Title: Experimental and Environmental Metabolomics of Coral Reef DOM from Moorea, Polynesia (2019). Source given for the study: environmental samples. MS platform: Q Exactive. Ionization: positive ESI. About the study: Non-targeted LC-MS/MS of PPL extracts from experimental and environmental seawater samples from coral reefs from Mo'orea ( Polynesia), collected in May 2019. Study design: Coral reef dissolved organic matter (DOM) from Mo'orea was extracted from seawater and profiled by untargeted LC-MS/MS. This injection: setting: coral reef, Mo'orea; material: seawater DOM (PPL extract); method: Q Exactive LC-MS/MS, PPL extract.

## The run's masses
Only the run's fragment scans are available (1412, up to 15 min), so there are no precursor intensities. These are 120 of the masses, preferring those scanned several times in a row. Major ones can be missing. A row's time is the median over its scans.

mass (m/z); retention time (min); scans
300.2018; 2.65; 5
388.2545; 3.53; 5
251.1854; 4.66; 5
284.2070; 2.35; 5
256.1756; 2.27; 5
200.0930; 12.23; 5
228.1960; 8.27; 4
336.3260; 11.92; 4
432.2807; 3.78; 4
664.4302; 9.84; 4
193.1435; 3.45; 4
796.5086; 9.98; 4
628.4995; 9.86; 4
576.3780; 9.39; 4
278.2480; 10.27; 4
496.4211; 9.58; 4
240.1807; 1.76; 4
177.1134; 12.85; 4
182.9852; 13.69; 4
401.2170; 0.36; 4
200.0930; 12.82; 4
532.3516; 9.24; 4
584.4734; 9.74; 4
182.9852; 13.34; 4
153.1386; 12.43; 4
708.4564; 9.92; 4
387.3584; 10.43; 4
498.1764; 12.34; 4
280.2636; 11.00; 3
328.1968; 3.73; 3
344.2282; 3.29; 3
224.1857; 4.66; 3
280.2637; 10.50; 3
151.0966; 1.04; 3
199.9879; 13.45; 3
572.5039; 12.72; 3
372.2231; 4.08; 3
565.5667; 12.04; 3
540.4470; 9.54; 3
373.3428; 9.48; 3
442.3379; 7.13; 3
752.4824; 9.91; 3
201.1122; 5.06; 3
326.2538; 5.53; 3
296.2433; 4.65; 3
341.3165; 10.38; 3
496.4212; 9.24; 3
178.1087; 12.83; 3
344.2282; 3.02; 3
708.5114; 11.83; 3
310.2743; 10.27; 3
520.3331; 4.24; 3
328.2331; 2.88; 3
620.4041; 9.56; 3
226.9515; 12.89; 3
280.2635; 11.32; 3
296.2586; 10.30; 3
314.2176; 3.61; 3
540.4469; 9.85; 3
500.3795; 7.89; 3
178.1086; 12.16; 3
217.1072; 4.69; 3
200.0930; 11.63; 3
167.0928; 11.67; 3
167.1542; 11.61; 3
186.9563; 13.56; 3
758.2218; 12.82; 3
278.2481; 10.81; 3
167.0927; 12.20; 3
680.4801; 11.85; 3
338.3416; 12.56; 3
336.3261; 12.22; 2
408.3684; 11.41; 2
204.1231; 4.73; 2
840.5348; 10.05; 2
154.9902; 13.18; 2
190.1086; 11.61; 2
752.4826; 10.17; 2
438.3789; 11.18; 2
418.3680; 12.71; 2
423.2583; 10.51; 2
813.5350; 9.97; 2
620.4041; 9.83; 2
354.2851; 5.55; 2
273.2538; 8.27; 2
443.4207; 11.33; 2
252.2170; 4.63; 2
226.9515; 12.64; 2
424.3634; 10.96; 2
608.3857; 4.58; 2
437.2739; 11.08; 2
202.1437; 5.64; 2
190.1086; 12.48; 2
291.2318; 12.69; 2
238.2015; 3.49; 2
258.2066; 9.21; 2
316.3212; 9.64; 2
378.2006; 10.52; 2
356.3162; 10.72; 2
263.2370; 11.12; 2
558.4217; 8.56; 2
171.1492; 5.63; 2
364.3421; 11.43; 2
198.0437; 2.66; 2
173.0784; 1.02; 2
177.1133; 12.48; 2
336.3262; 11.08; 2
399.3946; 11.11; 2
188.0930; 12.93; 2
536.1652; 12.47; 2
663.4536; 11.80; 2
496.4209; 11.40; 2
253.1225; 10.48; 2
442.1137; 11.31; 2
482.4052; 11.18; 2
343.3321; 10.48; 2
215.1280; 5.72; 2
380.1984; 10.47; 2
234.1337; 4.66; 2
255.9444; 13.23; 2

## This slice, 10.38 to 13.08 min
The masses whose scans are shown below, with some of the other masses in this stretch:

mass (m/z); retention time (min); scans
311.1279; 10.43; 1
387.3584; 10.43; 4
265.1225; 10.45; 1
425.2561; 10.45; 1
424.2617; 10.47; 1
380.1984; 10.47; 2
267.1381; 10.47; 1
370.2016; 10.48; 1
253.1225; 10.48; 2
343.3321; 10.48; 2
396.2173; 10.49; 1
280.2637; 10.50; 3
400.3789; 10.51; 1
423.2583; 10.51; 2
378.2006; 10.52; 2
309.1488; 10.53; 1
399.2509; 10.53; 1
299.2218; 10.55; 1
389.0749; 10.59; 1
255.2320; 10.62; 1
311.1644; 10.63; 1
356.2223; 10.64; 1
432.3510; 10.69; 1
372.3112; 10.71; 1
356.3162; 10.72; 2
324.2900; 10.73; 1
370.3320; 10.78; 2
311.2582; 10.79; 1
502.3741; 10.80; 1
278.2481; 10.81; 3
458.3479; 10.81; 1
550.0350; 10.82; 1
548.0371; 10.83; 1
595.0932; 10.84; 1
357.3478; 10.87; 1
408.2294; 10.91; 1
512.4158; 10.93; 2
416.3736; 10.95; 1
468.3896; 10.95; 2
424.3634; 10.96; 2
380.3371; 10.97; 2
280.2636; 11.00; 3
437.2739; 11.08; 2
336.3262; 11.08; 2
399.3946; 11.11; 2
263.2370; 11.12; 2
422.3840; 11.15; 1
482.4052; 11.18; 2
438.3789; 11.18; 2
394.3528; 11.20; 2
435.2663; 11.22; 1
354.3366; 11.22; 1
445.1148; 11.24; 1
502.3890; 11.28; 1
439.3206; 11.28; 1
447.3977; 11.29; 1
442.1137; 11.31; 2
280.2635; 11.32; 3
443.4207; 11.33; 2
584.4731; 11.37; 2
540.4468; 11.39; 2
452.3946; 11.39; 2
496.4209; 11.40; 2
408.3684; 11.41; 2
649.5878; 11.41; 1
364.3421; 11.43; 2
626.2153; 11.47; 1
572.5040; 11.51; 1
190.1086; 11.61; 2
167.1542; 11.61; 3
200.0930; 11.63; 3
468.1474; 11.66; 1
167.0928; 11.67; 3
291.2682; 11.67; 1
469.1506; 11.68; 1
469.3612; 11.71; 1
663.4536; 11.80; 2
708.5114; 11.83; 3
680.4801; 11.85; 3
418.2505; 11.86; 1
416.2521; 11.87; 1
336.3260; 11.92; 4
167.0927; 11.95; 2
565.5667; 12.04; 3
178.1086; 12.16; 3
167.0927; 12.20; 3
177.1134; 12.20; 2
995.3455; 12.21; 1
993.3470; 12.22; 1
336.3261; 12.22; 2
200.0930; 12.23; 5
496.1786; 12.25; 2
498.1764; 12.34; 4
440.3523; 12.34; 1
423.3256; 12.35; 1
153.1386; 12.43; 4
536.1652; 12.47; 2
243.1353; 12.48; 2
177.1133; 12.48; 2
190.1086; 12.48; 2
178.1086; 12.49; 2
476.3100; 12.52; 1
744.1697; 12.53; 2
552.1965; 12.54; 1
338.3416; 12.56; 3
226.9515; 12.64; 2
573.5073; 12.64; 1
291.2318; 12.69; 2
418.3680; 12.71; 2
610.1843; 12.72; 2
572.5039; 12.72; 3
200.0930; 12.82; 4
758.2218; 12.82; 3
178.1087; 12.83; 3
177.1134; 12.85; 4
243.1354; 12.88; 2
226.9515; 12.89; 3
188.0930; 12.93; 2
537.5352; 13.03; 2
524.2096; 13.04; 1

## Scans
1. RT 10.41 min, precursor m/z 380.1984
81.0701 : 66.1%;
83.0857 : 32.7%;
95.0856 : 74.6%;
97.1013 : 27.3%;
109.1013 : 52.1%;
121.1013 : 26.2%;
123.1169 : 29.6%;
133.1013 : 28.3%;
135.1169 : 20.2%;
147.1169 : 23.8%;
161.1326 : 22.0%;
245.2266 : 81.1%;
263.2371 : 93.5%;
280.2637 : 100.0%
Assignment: Low-mass fragments fit 161.1326 C12H17+, 147.1169 C11H15+, 135.1169 C10H15+, 133.1013 C10H13+, 123.1169 C9H15+, 121.1013 C9H13+, 109.1013 C8H13+, 97.1013 C7H13+, 95.0856 C7H11+, 83.0857 C6H11+, 81.0701 C6H9+. Formula: undetermined. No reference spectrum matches.

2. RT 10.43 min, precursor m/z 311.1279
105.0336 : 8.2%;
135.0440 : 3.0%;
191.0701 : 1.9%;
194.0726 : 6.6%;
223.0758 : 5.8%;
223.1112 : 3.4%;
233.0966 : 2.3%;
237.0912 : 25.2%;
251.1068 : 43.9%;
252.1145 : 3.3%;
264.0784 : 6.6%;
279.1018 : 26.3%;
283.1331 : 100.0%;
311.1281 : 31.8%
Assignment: The ion is C19H19O4+. Estimated probability 1.00.
Peak assignments: 105.0336 = C7H5O+ | 223.0758 = C15H11O2+ | 237.0912 = C16H13O2+ | 251.1068 = C17H15O2+ | 279.1018 = C18H15O3+ | 283.1331 = C18H19O3+ | 311.1281 = precursor

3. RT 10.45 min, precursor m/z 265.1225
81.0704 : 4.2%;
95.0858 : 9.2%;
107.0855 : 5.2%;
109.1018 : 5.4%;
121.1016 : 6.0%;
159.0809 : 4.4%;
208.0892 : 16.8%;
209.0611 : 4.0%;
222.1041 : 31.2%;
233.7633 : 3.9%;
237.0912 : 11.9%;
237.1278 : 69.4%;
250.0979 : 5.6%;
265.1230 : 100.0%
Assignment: The ion is C18H17O2+. Estimated probability 0.99.
Peak assignments: 81.0704 = C6H9+ | 95.0858 = C7H11+ | 107.0855 = C8H11+ | 159.0809 = C11H11O+ | 208.0892 = C15H12O+• | 222.1041 = C16H14O+• | 237.0912 = C16H13O2+ | 237.1278 = C17H17O+ | 265.1230 = precursor

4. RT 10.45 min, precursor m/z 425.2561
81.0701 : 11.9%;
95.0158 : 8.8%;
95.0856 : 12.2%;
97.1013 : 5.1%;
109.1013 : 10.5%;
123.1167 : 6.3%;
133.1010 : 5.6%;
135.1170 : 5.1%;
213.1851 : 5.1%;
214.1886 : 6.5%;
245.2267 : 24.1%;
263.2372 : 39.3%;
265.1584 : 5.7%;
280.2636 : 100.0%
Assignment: Low-mass fragments fit 135.1170 C10H15+, 133.1010 C10H13+, 123.1167 C9H15+, 109.1013 C8H13+, 97.1013 C7H13+, 95.0856 C7H11+, 81.0701 C6H9+. Formula candidates: C22H38N2O4P+ 0.12. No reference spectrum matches.

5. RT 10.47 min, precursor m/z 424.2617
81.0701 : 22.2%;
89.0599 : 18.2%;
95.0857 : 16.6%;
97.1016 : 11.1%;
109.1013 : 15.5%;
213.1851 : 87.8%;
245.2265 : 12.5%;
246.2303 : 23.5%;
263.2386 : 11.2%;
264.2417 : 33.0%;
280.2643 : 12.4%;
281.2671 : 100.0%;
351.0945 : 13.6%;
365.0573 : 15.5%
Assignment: Low-mass fragments fit 109.1013 C8H13+, 97.1016 C7H13+, 95.0857 C7H11+, 89.0599 C4H9O2+, 81.0701 C6H9+. Often a marker: 89.0599 (polyethylene glycol unit); isomers are possible. Formula: undetermined. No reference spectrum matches.

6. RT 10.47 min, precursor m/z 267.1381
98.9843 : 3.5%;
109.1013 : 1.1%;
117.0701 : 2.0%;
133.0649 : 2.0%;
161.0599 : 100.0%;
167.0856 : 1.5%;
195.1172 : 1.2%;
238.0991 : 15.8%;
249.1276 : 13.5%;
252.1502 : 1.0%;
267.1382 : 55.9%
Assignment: The ion is C18H19O2+. Estimated probability 0.99.
Peak assignments: 161.0599 = C10H9O2+ | 238.0991 = C16H14O2+• | 249.1276 = C18H17O+ | 267.1382 = precursor

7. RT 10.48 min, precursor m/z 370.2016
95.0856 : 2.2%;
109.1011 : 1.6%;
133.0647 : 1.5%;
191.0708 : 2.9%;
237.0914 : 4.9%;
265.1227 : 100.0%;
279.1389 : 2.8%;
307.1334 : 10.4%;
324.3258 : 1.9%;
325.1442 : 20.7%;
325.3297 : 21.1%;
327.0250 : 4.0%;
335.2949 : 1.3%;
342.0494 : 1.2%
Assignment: C22H28NO4+; most likely C22H24O4 as [M+NH4]+. No structure assigned. Estimated probability 0.86.
Peak assignments: 237.0914 = C16H13O2+ | 265.1227 = C18H17O2+ | 307.1334 = C20H19O3+ | 325.1442 = C20H21O4+

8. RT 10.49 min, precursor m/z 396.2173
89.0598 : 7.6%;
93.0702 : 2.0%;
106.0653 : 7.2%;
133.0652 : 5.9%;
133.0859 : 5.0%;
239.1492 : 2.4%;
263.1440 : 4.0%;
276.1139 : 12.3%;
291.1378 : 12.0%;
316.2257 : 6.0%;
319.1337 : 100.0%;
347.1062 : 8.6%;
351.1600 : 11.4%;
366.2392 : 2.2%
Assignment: The ion is C24H30NO4+. Estimated probability 0.96.
Peak assignments: 133.0652 = C9H9O+ | 263.1440 = C19H19O+ | 276.1139 = C19H16O2+• | 291.1378 = C20H19O2+ | 319.1337 = C21H19O3+ | 351.1600 = C22H23O4+

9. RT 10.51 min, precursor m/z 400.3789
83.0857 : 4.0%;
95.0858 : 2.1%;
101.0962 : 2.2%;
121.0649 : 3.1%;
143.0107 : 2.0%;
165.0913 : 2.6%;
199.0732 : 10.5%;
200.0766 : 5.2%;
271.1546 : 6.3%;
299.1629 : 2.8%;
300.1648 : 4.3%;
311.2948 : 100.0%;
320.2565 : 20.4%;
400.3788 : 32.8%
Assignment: Tentatively 2-hydroxyethyl-dimethyl-(2-octadecanoyloxyethyl)azanium, CCCCCCCCCCCCCCCCCC(=O)OCC[N+](C)(C)CCO or a related isomer (C24H50NO3, [M]+). Estimated probability 0.51.
Peak assignments: 83.0857 = C6H11+ | 311.2948 = C20H39O2+ | 400.3788 = precursor

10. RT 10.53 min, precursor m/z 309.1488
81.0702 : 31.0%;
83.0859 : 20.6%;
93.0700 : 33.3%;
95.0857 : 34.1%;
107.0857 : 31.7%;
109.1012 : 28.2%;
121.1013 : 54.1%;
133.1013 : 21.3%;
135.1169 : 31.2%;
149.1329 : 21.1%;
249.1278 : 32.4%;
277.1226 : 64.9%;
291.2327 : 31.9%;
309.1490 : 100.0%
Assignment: The ion is C20H21O3+. Estimated probability 0.98.
Peak assignments: 81.0702 = C6H9+ | 83.0859 = C6H11+ | 93.0700 = C7H9+ | 95.0857 = C7H11+ | 107.0857 = C8H11+ | 109.1012 = C8H13+ | 121.1013 = C9H13+ | 133.1013 = C10H13+ | 135.1169 = C10H15+ | 249.1278 = C18H17O+ | 277.1226 = C19H17O2+ | 309.1490 = precursor

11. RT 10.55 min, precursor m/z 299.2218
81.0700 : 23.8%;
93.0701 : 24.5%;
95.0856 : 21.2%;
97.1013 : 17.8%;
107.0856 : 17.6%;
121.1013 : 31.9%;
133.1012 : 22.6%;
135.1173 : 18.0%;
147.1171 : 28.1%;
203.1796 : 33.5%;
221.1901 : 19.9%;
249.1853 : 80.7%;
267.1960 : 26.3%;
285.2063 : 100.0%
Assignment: A weak lead: FA 16:2;O2 methyl ester, C17H30O4, [M+H]+. Estimated probability 0.54.
Peak assignments: 81.0700 = C6H9+ | 93.0701 = C7H9+ | 95.0856 = C7H11+ | 97.1013 = C7H13+ | 107.0856 = C8H11+ | 121.1013 = C9H13+ | 133.1012 = C10H13+ | 135.1173 = C10H15+ | 147.1171 = C11H15+ | 203.1796 = C15H23+ | 221.1901 = C15H25O+ | 249.1853 = C16H25O2+ | 267.1960 = C16H27O3+ | 285.2063 = C16H29O4+

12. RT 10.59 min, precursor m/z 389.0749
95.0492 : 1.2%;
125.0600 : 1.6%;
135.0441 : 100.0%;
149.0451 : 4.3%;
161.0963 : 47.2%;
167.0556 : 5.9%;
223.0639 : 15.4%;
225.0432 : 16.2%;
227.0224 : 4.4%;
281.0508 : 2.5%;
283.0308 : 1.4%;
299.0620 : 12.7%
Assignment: Formula candidates: C12H21O12S+ 0.16. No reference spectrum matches.

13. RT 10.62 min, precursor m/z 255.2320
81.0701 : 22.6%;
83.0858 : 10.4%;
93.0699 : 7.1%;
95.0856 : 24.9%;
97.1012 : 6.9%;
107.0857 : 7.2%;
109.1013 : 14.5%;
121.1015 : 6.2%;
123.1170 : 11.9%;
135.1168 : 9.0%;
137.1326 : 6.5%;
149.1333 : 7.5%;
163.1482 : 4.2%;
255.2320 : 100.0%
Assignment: The ion is C16H31O2+. Estimated probability 1.00.
Peak assignments: 81.0701 = C6H9+ | 83.0858 = C6H11+ | 93.0699 = C7H9+ | 95.0856 = C7H11+ | 97.1012 = C7H13+ | 107.0857 = C8H11+ | 109.1013 = C8H13+ | 121.1015 = C9H13+ | 123.1170 = C9H15+ | 135.1168 = C10H15+ | 137.1326 = C10H17+ | 255.2320 = precursor

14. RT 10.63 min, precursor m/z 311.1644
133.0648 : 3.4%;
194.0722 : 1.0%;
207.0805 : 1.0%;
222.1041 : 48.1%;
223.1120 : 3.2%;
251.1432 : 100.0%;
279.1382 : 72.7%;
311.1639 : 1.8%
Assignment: The ion is C20H23O3+. Estimated probability 0.99.
Peak assignments: 222.1041 = C16H14O+• | 251.1432 = C18H19O+ | 279.1382 = C19H19O2+ | 311.1639 = precursor

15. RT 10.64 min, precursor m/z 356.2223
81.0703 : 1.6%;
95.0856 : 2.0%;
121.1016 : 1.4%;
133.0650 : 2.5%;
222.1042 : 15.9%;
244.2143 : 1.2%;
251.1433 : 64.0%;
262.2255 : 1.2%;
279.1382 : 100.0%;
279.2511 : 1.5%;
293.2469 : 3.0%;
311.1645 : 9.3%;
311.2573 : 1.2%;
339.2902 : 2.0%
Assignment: The ion is C22H30NO3+. Estimated probability 0.99.
Peak assignments: 222.1042 = C16H14O+• | 251.1433 = C18H19O+ | 279.1382 = C19H19O2+ | 311.1645 = C20H23O3+

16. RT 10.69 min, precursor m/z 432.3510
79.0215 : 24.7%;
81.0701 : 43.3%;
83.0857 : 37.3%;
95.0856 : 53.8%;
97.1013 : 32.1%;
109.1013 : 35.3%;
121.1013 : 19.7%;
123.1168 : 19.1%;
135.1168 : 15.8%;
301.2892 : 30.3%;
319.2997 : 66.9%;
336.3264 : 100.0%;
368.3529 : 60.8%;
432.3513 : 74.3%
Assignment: Best ion formula, uncertain: C24H50NO3S+. Estimated probability 0.76.
Peak assignments: 79.0215 = C2H7OS+ | 81.0701 = C6H9+ | 83.0857 = C6H11+ | 95.0856 = C7H11+ | 97.1013 = C7H13+ | 109.1013 = C8H13+ | 121.1013 = C9H13+ | 123.1168 = C9H15+ | 135.1168 = C10H15+ | 301.2892 = C22H37+ | 319.2997 = C22H39O+ | 336.3264 = C22H42NO+ | 368.3529 = C23H46NO2+ | 432.3513 = precursor

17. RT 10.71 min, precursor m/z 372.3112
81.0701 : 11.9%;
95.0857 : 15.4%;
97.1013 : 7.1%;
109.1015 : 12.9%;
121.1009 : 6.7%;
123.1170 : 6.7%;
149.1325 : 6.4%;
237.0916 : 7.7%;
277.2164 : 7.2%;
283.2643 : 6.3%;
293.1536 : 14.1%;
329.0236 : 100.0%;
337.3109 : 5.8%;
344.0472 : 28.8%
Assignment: The ion is C21H42NO4+.

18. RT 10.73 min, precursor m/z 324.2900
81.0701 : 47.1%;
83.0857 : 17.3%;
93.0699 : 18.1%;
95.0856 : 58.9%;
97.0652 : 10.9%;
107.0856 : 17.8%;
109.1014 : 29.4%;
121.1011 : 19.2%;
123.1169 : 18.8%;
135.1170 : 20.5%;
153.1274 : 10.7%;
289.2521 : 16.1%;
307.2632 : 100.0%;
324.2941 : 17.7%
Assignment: The ion is C20H38NO2+. Estimated probability 1.00.
Peak assignments: 81.0701 = C6H9+ | 83.0857 = C6H11+ | 93.0699 = C7H9+ | 95.0856 = C7H11+ | 97.0652 = C6H9O+ | 107.0856 = C8H11+ | 109.1014 = C8H13+ | 121.1011 = C9H13+ | 123.1169 = C9H15+ | 135.1170 = C10H15+ | 153.1274 = C10H17O+ | 289.2521 = C20H33O+ | 307.2632 = C20H35O2+

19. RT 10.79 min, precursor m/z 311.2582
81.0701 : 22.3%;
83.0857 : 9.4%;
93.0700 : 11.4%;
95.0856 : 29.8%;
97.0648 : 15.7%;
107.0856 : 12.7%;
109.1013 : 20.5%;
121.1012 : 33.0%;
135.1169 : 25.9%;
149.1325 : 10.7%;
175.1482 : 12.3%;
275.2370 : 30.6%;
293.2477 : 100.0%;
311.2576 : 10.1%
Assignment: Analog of FA 18:2;O; mass difference +14.0157, +CH2. Formula C19H34O3, [M+H]+. Reads as one more CH2 (methylated form or homolog). The scaffold is a hypothesis.
Peak assignments: 81.0701 = C6H9+ | 83.0857 = C6H11+ | 93.0700 = C7H9+ | 95.0856 = C7H11+ | 107.0856 = C8H11+ | 109.1013 = C8H13+ | 121.1012 = C9H13+ | 135.1169 = C10H15+ | 149.1325 = C11H17+ | 275.2370 = C19H31O+ | 293.2477 = C19H33O2+ | 311.2576 = precursor

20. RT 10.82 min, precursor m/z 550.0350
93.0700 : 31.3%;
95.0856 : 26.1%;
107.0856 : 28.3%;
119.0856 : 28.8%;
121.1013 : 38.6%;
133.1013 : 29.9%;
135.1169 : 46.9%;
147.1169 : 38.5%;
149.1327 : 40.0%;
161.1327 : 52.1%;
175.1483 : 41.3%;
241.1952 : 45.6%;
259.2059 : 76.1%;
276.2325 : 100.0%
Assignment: Low-mass fragments fit 161.1327 C12H17+, 149.1327 C11H17+, 147.1169 C11H15+, 135.1169 C10H15+, 133.1013 C10H13+, 121.1013 C9H13+, 119.0856 C9H11+, 107.0856 C8H11+, 95.0856 C7H11+, 93.0700 C7H9+. Formula: undetermined. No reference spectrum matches.

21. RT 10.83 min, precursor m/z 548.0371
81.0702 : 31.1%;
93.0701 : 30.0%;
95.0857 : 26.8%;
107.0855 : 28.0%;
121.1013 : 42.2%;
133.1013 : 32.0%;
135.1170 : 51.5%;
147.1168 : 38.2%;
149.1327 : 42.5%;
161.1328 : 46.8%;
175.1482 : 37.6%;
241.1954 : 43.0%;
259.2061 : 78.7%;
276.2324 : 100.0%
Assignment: Low-mass fragments fit 161.1328 C12H17+, 149.1327 C11H17+, 147.1168 C11H15+, 135.1170 C10H15+, 133.1013 C10H13+, 121.1013 C9H13+, 107.0855 C8H11+, 95.0857 C7H11+, 93.0701 C7H9+, 81.0702 C6H9+. Formula: undetermined. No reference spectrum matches.

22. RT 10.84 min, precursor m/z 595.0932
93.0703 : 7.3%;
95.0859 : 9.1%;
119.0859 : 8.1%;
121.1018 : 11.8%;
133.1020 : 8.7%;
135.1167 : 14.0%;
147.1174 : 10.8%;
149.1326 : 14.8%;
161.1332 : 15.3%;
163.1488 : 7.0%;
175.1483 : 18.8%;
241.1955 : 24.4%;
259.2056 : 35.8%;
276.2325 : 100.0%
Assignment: Low-mass fragments fit 163.1488 C12H19+, 161.1332 C12H17+, 149.1326 C11H17+, 147.1174 C11H15+, 135.1167 C10H15+, 121.1018 C9H13+, 119.0859 C9H11+, 95.0859 C7H11+, 93.0703 C7H9+. Formula: undetermined. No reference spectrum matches.

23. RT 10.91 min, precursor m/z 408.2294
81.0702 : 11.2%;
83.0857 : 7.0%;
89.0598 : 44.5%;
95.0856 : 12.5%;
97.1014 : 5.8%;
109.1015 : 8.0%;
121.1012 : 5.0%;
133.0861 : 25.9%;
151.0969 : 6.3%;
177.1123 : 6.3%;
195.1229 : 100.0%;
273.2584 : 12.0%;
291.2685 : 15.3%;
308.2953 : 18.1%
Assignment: Best ion formula, uncertain: C22H35NO4P+. This scan alone may not settle the call.

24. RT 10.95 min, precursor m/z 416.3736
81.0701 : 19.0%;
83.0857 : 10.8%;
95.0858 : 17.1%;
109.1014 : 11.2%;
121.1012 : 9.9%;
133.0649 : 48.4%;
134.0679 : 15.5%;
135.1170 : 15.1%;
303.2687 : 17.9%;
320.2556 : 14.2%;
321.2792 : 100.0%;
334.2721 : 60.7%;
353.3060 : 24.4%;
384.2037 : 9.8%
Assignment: C24H50NO4+; most likely C24H46O4 as [M+NH4]+. No structure assigned. Estimated probability 0.75.
Peak assignments: 81.0701 = C6H9+ | 83.0857 = C6H11+ | 95.0858 = C7H11+ | 109.1014 = C8H13+ | 121.1012 = C9H13+ | 133.0649 = C9H9O+ | 135.1170 = C10H15+ | 303.2687 = C21H35O+ | 321.2792 = C21H37O2+ | 353.3060 = C22H41O3+

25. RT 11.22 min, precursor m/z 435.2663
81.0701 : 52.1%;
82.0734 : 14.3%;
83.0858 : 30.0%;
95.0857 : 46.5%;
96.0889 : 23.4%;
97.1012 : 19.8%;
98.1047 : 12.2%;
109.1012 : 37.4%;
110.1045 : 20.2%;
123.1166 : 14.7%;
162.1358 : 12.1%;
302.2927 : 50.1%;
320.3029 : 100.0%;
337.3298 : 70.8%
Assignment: Low-mass fragments fit 123.1166 C9H15+, 109.1012 C8H13+, 97.1012 C7H13+, 95.0857 C7H11+, 83.0858 C6H11+, 81.0701 C6H9+. Formula: undetermined. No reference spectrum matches.

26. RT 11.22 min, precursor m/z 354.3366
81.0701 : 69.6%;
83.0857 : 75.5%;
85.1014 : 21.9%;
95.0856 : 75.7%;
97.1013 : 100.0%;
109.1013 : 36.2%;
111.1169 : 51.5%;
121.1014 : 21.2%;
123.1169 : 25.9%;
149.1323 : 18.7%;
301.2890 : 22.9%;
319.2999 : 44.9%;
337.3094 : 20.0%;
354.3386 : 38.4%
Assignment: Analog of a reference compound (NCCCCCCCCCCCCCCCC(=O)C1CCCCC1); mass difference +15.9949, +O. So [M+H]+ of C22H43NO2. The scaffold is a hypothesis.
Peak assignments: 81.0701 = C6H9+ | 83.0857 = C6H11+ | 85.1014 = C6H13+ | 95.0856 = C7H11+ | 97.1013 = C7H13+ | 109.1013 = C8H13+ | 111.1169 = C8H15+ | 121.1014 = C9H13+ | 123.1169 = C9H15+ | 149.1323 = C11H17+ | 319.2999 = C22H39O+ | 337.3094 = C22H41O2+ | 354.3386 = precursor

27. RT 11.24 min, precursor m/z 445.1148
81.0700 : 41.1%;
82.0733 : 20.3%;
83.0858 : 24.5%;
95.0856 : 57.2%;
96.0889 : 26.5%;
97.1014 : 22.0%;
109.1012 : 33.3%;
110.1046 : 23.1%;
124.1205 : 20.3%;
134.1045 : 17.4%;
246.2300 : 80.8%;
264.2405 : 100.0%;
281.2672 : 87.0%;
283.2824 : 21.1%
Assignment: Low-mass fragments fit 109.1012 C8H13+, 97.1014 C7H13+, 95.0856 C7H11+, 83.0858 C6H11+, 81.0700 C6H9+. Formula: undetermined. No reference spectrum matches.

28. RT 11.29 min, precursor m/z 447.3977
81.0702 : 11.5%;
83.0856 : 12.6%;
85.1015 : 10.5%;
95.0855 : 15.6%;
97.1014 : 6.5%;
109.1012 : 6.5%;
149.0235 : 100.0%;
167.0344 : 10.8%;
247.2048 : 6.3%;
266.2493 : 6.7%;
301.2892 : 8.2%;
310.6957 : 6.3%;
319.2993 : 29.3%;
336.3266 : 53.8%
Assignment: Low-mass fragments fit 109.1012 C8H13+, 97.1014 C7H13+, 95.0855 C7H11+, 85.1015 C6H13+, 83.0856 C6H11+, 81.0702 C6H9+. Formula: undetermined. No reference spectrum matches.

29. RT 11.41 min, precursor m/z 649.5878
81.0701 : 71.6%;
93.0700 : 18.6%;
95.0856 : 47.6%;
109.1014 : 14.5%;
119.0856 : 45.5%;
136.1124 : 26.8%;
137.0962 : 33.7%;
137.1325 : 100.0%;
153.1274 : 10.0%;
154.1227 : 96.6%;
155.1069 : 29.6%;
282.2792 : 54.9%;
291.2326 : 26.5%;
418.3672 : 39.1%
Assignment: Best ion formula, uncertain: C40H77N2O4+. Estimated probability 0.58.
Peak assignments: 81.0701 = C6H9+ | 93.0700 = C7H9+ | 95.0856 = C7H11+ | 109.1014 = C8H13+ | 119.0856 = C9H11+ | 136.1124 = C9H14N+ | 137.0962 = C9H13O+ | 137.1325 = C10H17+ | 153.1274 = C10H17O+ | 154.1227 = C9H16NO+ | 155.1069 = C9H15O2+ | 282.2792 = C18H36NO+ | 291.2326 = C19H31O2+ | 418.3672 = C27H48NO2+

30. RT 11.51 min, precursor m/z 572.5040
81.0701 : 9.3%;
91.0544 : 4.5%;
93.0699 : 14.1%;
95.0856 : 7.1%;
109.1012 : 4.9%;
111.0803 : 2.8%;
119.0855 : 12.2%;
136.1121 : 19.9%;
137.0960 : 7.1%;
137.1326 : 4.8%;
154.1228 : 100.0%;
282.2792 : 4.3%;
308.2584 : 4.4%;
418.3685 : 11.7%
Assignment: Best ion formula, uncertain: C37H66NO3+. Estimated probability 0.53.
Peak assignments: 81.0701 = C6H9+ | 91.0544 = C7H7+ | 93.0699 = C7H9+ | 95.0856 = C7H11+ | 109.1012 = C8H13+ | 119.0855 = C9H11+ | 136.1121 = C9H14N+ | 137.0960 = C9H13O+ | 137.1326 = C10H17+ | 154.1228 = C9H16NO+ | 282.2792 = C18H36NO+ | 308.2584 = C19H34NO2+ | 418.3685 = C27H48NO2+

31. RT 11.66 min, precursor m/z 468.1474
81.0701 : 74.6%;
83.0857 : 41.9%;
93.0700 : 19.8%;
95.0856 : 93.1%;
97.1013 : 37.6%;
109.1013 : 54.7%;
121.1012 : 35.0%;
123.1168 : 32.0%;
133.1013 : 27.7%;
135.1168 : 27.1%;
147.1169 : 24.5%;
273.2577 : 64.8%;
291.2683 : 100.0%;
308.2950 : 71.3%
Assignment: Low-mass fragments fit 147.1169 C11H15+, 135.1168 C10H15+, 133.1013 C10H13+, 123.1168 C9H15+, 121.1012 C9H13+, 109.1013 C8H13+, 97.1013 C7H13+, 95.0856 C7H11+, 93.0700 C7H9+, 83.0857 C6H11+, 81.0701 C6H9+. Formula: undetermined. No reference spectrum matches.

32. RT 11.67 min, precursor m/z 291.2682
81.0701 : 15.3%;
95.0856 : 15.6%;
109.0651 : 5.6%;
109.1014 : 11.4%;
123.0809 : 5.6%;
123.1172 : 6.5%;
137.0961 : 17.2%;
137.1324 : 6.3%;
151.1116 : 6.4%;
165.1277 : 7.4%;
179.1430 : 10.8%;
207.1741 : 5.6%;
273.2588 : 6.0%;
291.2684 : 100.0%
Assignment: The ion is C20H35O+. Estimated probability 1.00.
Peak assignments: 81.0701 = C6H9+ | 95.0856 = C7H11+ | 109.0651 = C7H9O+ | 109.1014 = C8H13+ | 123.0809 = C8H11O+ | 123.1172 = C9H15+ | 137.0961 = C9H13O+ | 137.1324 = C10H17+ | 151.1116 = C10H15O+ | 165.1277 = C11H17O+ | 179.1430 = C12H19O+ | 207.1741 = C14H23O+ | 273.2588 = C20H33+ | 291.2684 = precursor

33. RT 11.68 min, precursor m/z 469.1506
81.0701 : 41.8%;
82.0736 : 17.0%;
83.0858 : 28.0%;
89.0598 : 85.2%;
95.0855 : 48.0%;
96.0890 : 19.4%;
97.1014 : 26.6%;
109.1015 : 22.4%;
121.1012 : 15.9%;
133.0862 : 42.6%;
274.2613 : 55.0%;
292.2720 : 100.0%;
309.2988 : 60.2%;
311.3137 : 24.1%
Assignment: Low-mass fragments fit 133.0862 C6H13O3+, 121.1012 C9H13+, 109.1015 C8H13+, 97.1014 C7H13+, 95.0855 C7H11+, 89.0598 C4H9O2+, 83.0858 C6H11+, 81.0701 C6H9+. Often a marker: 133.0862 (polyethylene glycol unit), 89.0598 (polyethylene glycol unit); isomers are possible. Formula: undetermined. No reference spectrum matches.

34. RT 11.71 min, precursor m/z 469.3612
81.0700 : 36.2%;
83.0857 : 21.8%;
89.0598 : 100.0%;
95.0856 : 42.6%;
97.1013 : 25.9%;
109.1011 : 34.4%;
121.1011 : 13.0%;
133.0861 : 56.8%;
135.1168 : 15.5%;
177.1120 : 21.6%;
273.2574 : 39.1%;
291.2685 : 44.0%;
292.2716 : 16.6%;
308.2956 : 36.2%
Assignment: Low-mass fragments fit 135.1168 C10H15+, 133.0861 C6H13O3+, 121.1011 C9H13+, 109.1011 C8H13+, 97.1013 C7H13+, 95.0856 C7H11+, 89.0598 C4H9O2+, 83.0857 C6H11+, 81.0700 C6H9+. Often a marker: 133.0861 (polyethylene glycol unit), 89.0598 (polyethylene glycol unit); isomers are possible. Formula: undetermined. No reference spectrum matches.

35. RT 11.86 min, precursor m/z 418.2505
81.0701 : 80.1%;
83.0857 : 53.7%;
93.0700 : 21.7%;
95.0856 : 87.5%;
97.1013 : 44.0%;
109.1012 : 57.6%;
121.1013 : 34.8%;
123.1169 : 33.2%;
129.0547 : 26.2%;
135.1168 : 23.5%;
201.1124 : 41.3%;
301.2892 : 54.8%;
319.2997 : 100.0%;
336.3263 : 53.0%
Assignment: Low-mass fragments fit 135.1168 C10H15+, 129.0547 C6H9O3+, 123.1169 C9H15+, 121.1013 C9H13+, 109.1012 C8H13+, 97.1013 C7H13+, 95.0856 C7H11+, 93.0700 C7H9+, 83.0857 C6H11+, 81.0701 C6H9+. Formula: undetermined. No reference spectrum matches.

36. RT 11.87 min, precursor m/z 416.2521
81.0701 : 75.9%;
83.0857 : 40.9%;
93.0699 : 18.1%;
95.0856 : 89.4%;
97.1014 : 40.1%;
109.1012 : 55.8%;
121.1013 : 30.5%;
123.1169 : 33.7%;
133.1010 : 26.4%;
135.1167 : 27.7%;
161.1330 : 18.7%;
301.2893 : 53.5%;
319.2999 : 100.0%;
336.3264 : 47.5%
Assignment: Low-mass fragments fit 161.1330 C12H17+, 135.1167 C10H15+, 133.1010 C10H13+, 123.1169 C9H15+, 121.1013 C9H13+, 109.1012 C8H13+, 97.1014 C7H13+, 95.0856 C7H11+, 93.0699 C7H9+, 83.0857 C6H11+, 81.0701 C6H9+. Formula: undetermined. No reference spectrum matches.

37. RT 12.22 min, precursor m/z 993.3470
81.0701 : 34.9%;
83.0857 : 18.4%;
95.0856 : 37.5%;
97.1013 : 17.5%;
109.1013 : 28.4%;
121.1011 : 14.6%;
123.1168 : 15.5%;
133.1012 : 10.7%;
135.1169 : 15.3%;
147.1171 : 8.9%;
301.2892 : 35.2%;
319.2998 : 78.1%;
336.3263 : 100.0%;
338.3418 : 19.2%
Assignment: Low-mass fragments fit 147.1171 C11H15+, 135.1169 C10H15+, 133.1012 C10H13+, 123.1168 C9H15+, 121.1011 C9H13+, 109.1013 C8H13+, 97.1013 C7H13+, 95.0856 C7H11+, 83.0857 C6H11+, 81.0701 C6H9+. Formula: undetermined. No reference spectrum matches.

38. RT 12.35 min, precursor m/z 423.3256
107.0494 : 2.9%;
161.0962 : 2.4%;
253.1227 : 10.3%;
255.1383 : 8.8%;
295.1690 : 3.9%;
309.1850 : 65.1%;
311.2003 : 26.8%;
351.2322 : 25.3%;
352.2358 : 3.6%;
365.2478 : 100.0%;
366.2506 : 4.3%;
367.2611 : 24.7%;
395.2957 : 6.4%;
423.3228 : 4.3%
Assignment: Best ion formula, uncertain: C29H43O2+. Estimated probability 0.73.
Candidates for C29H42O2 [M+H]+, with the chance of each: CC(C)(C)C1=CC(=Cc2cc(C(C)(C)C)c(O)c(C(C)(C)C)c2)C=C(C(C)(C)C)C1=O (14%) | other (86%)
Peak assignments: 253.1227 = C17H17O2+ | 255.1383 = C17H19O2+ | 309.1850 = C21H25O2+ | 311.2003 = C21H27O2+ | 351.2322 = C24H31O2+ | 365.2478 = C25H33O2+ | 395.2957 = C27H39O2+ | 423.3228 = precursor

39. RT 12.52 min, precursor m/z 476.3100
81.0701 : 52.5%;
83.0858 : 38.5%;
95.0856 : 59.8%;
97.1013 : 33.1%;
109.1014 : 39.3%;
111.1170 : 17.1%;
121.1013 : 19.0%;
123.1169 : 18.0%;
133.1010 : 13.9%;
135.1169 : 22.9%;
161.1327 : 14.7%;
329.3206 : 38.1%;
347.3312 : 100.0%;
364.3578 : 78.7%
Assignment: Low-mass fragments fit 161.1327 C12H17+, 135.1169 C10H15+, 133.1010 C10H13+, 123.1169 C9H15+, 121.1013 C9H13+, 111.1170 C8H15+, 109.1014 C8H13+, 97.1013 C7H13+, 95.0856 C7H11+, 83.0858 C6H11+, 81.0701 C6H9+. Formula: undetermined. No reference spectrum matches.

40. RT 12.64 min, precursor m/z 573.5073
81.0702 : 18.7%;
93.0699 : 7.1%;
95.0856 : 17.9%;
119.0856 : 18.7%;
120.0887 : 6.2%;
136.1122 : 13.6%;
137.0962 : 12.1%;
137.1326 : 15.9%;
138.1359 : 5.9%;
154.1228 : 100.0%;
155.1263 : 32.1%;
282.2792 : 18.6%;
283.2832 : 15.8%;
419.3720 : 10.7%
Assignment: Low-mass fragments fit 154.1228 C9H16NO+, 137.1326 C10H17+, 137.0962 C9H13O+, 136.1122 C9H14N+, 119.0856 C9H11+, 95.0856 C7H11+, 93.0699 C7H9+, 81.0702 C6H9+. Formula: undetermined. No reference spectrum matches.

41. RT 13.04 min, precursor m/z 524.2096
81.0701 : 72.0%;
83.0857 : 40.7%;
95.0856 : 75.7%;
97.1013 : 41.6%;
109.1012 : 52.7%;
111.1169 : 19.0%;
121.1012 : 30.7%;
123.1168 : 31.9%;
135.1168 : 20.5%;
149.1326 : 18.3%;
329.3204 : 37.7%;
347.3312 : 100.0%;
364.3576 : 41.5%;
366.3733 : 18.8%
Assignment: Low-mass fragments fit 149.1326 C11H17+, 135.1168 C10H15+, 123.1168 C9H15+, 121.1012 C9H13+, 111.1169 C8H15+, 109.1012 C8H13+, 97.1013 C7H13+, 95.0856 C7H11+, 83.0857 C6H11+, 81.0701 C6H9+. Formula: undetermined. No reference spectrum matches.

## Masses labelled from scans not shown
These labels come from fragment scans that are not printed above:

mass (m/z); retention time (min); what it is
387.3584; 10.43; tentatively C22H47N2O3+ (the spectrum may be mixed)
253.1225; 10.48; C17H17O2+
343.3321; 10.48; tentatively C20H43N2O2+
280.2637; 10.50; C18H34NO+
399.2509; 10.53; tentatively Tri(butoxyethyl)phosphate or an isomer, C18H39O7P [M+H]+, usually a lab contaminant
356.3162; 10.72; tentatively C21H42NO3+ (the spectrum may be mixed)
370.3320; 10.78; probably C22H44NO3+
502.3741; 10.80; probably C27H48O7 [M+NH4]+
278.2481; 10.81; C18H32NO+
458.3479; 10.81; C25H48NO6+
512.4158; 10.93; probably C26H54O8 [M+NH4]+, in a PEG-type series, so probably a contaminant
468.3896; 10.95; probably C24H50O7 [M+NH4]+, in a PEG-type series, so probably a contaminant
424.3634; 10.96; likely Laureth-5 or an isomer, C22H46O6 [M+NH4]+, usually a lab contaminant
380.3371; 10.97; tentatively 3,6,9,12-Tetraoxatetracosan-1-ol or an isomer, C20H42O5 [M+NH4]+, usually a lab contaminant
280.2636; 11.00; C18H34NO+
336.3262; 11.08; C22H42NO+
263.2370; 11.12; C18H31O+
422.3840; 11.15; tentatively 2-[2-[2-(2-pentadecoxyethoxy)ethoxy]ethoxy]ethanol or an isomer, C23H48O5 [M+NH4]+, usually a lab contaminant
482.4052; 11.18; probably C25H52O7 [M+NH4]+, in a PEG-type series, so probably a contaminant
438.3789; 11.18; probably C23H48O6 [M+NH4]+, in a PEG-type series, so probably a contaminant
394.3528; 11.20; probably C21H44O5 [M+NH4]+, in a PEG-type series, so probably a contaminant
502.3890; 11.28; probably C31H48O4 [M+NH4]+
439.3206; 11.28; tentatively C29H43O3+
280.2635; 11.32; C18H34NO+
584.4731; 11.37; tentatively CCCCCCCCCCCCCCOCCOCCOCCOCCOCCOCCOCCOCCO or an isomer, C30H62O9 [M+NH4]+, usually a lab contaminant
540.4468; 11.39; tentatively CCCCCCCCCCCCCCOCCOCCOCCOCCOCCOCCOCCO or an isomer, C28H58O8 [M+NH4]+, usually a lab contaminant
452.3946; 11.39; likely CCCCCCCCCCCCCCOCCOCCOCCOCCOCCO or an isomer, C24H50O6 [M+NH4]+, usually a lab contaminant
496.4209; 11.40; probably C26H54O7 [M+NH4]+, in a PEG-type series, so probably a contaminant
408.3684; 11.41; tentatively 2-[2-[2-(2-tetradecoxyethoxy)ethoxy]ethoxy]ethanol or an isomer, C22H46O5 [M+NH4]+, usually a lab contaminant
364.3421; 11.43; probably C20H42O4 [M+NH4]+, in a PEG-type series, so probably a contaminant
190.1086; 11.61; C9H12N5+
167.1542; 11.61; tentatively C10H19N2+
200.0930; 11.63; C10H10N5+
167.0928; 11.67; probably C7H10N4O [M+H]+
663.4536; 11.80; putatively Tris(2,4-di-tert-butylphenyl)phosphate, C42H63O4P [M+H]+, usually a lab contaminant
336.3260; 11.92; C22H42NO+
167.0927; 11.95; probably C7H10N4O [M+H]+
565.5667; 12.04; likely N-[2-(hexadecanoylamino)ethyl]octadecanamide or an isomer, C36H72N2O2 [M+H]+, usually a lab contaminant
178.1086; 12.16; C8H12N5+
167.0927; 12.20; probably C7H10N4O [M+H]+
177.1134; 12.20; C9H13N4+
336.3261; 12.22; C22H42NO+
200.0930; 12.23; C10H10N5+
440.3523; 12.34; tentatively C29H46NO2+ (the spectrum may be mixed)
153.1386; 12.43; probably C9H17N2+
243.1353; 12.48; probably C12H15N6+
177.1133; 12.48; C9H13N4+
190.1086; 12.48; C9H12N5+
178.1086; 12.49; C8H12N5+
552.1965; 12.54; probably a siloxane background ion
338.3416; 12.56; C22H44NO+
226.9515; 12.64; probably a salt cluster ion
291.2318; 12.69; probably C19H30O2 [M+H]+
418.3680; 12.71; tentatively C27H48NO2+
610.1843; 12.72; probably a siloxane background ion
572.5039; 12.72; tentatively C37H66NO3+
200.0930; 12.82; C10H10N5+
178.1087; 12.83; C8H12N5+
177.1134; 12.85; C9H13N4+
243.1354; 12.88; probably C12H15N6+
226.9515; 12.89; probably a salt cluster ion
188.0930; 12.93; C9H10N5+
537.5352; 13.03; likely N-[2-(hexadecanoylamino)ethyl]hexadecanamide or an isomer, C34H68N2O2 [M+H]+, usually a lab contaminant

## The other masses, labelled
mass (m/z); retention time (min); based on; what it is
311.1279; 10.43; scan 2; C19H19O4+
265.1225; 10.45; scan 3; C18H17O2+
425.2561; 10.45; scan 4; no label
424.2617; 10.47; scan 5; no label
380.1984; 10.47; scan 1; no label
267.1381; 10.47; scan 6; C18H19O2+
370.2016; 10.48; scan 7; probably C22H24O4 [M+NH4]+
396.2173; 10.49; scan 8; C24H30NO4+
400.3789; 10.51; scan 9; tentatively 2-hydroxyethyl-dimethyl-(2-octadecanoyloxyethyl)azanium or an isomer, C24H50NO3 [M]+, usually a lab contaminant
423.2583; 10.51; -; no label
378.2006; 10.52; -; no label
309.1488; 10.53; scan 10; C20H21O3+
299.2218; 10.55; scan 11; tentatively FA 16:2;O2 methyl ester, C17H30O4 [M+H]+
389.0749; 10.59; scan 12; no label
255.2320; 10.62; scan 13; C16H31O2+
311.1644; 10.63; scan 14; C20H23O3+
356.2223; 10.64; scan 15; C22H30NO3+
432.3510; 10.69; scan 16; tentatively C24H50NO3S+
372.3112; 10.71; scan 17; probably C21H42NO4+
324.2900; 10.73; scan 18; C20H38NO2+
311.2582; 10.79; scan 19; probably C19H34O3 [M+H]+
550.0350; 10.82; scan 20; no label
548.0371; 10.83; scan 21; no label
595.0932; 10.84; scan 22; no label
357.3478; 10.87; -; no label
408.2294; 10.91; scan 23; tentatively C22H35NO4P+
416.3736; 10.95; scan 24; probably C24H46O4 [M+NH4]+
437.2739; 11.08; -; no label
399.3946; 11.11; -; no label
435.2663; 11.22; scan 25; no label
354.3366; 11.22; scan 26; probably C22H43NO2 [M+H]+
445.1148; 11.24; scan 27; no label
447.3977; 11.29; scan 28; no label
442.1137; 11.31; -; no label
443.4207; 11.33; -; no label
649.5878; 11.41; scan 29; tentatively C40H77N2O4+
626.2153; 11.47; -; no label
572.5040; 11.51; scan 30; tentatively C37H66NO3+
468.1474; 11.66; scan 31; no label
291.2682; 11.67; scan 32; C20H35O+
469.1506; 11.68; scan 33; no label
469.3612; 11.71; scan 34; no label
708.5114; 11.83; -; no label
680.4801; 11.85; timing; probably [M+NH4]+ of the molecule that gives 663.4536 (putatively Tris(2,4-di-tert-butylphenyl)phosphate), usually a lab contaminant
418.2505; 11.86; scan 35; no label
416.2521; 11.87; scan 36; no label
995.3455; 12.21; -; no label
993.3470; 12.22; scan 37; no label
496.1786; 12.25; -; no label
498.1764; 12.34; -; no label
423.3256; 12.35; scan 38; tentatively C29H43O2+
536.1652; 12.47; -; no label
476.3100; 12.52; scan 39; no label
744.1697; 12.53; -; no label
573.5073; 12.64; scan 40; no label
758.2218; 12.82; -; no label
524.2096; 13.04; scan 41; no label

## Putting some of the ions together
- At 11.80 min, 2 masses probably come from one molecule, putatively Tris(2,4-di-tert-butylphenyl)phosphate (C42H63O4P), usually a lab contaminant: 663.4536 [M+H]+ and 680.4801 [M+NH4]+.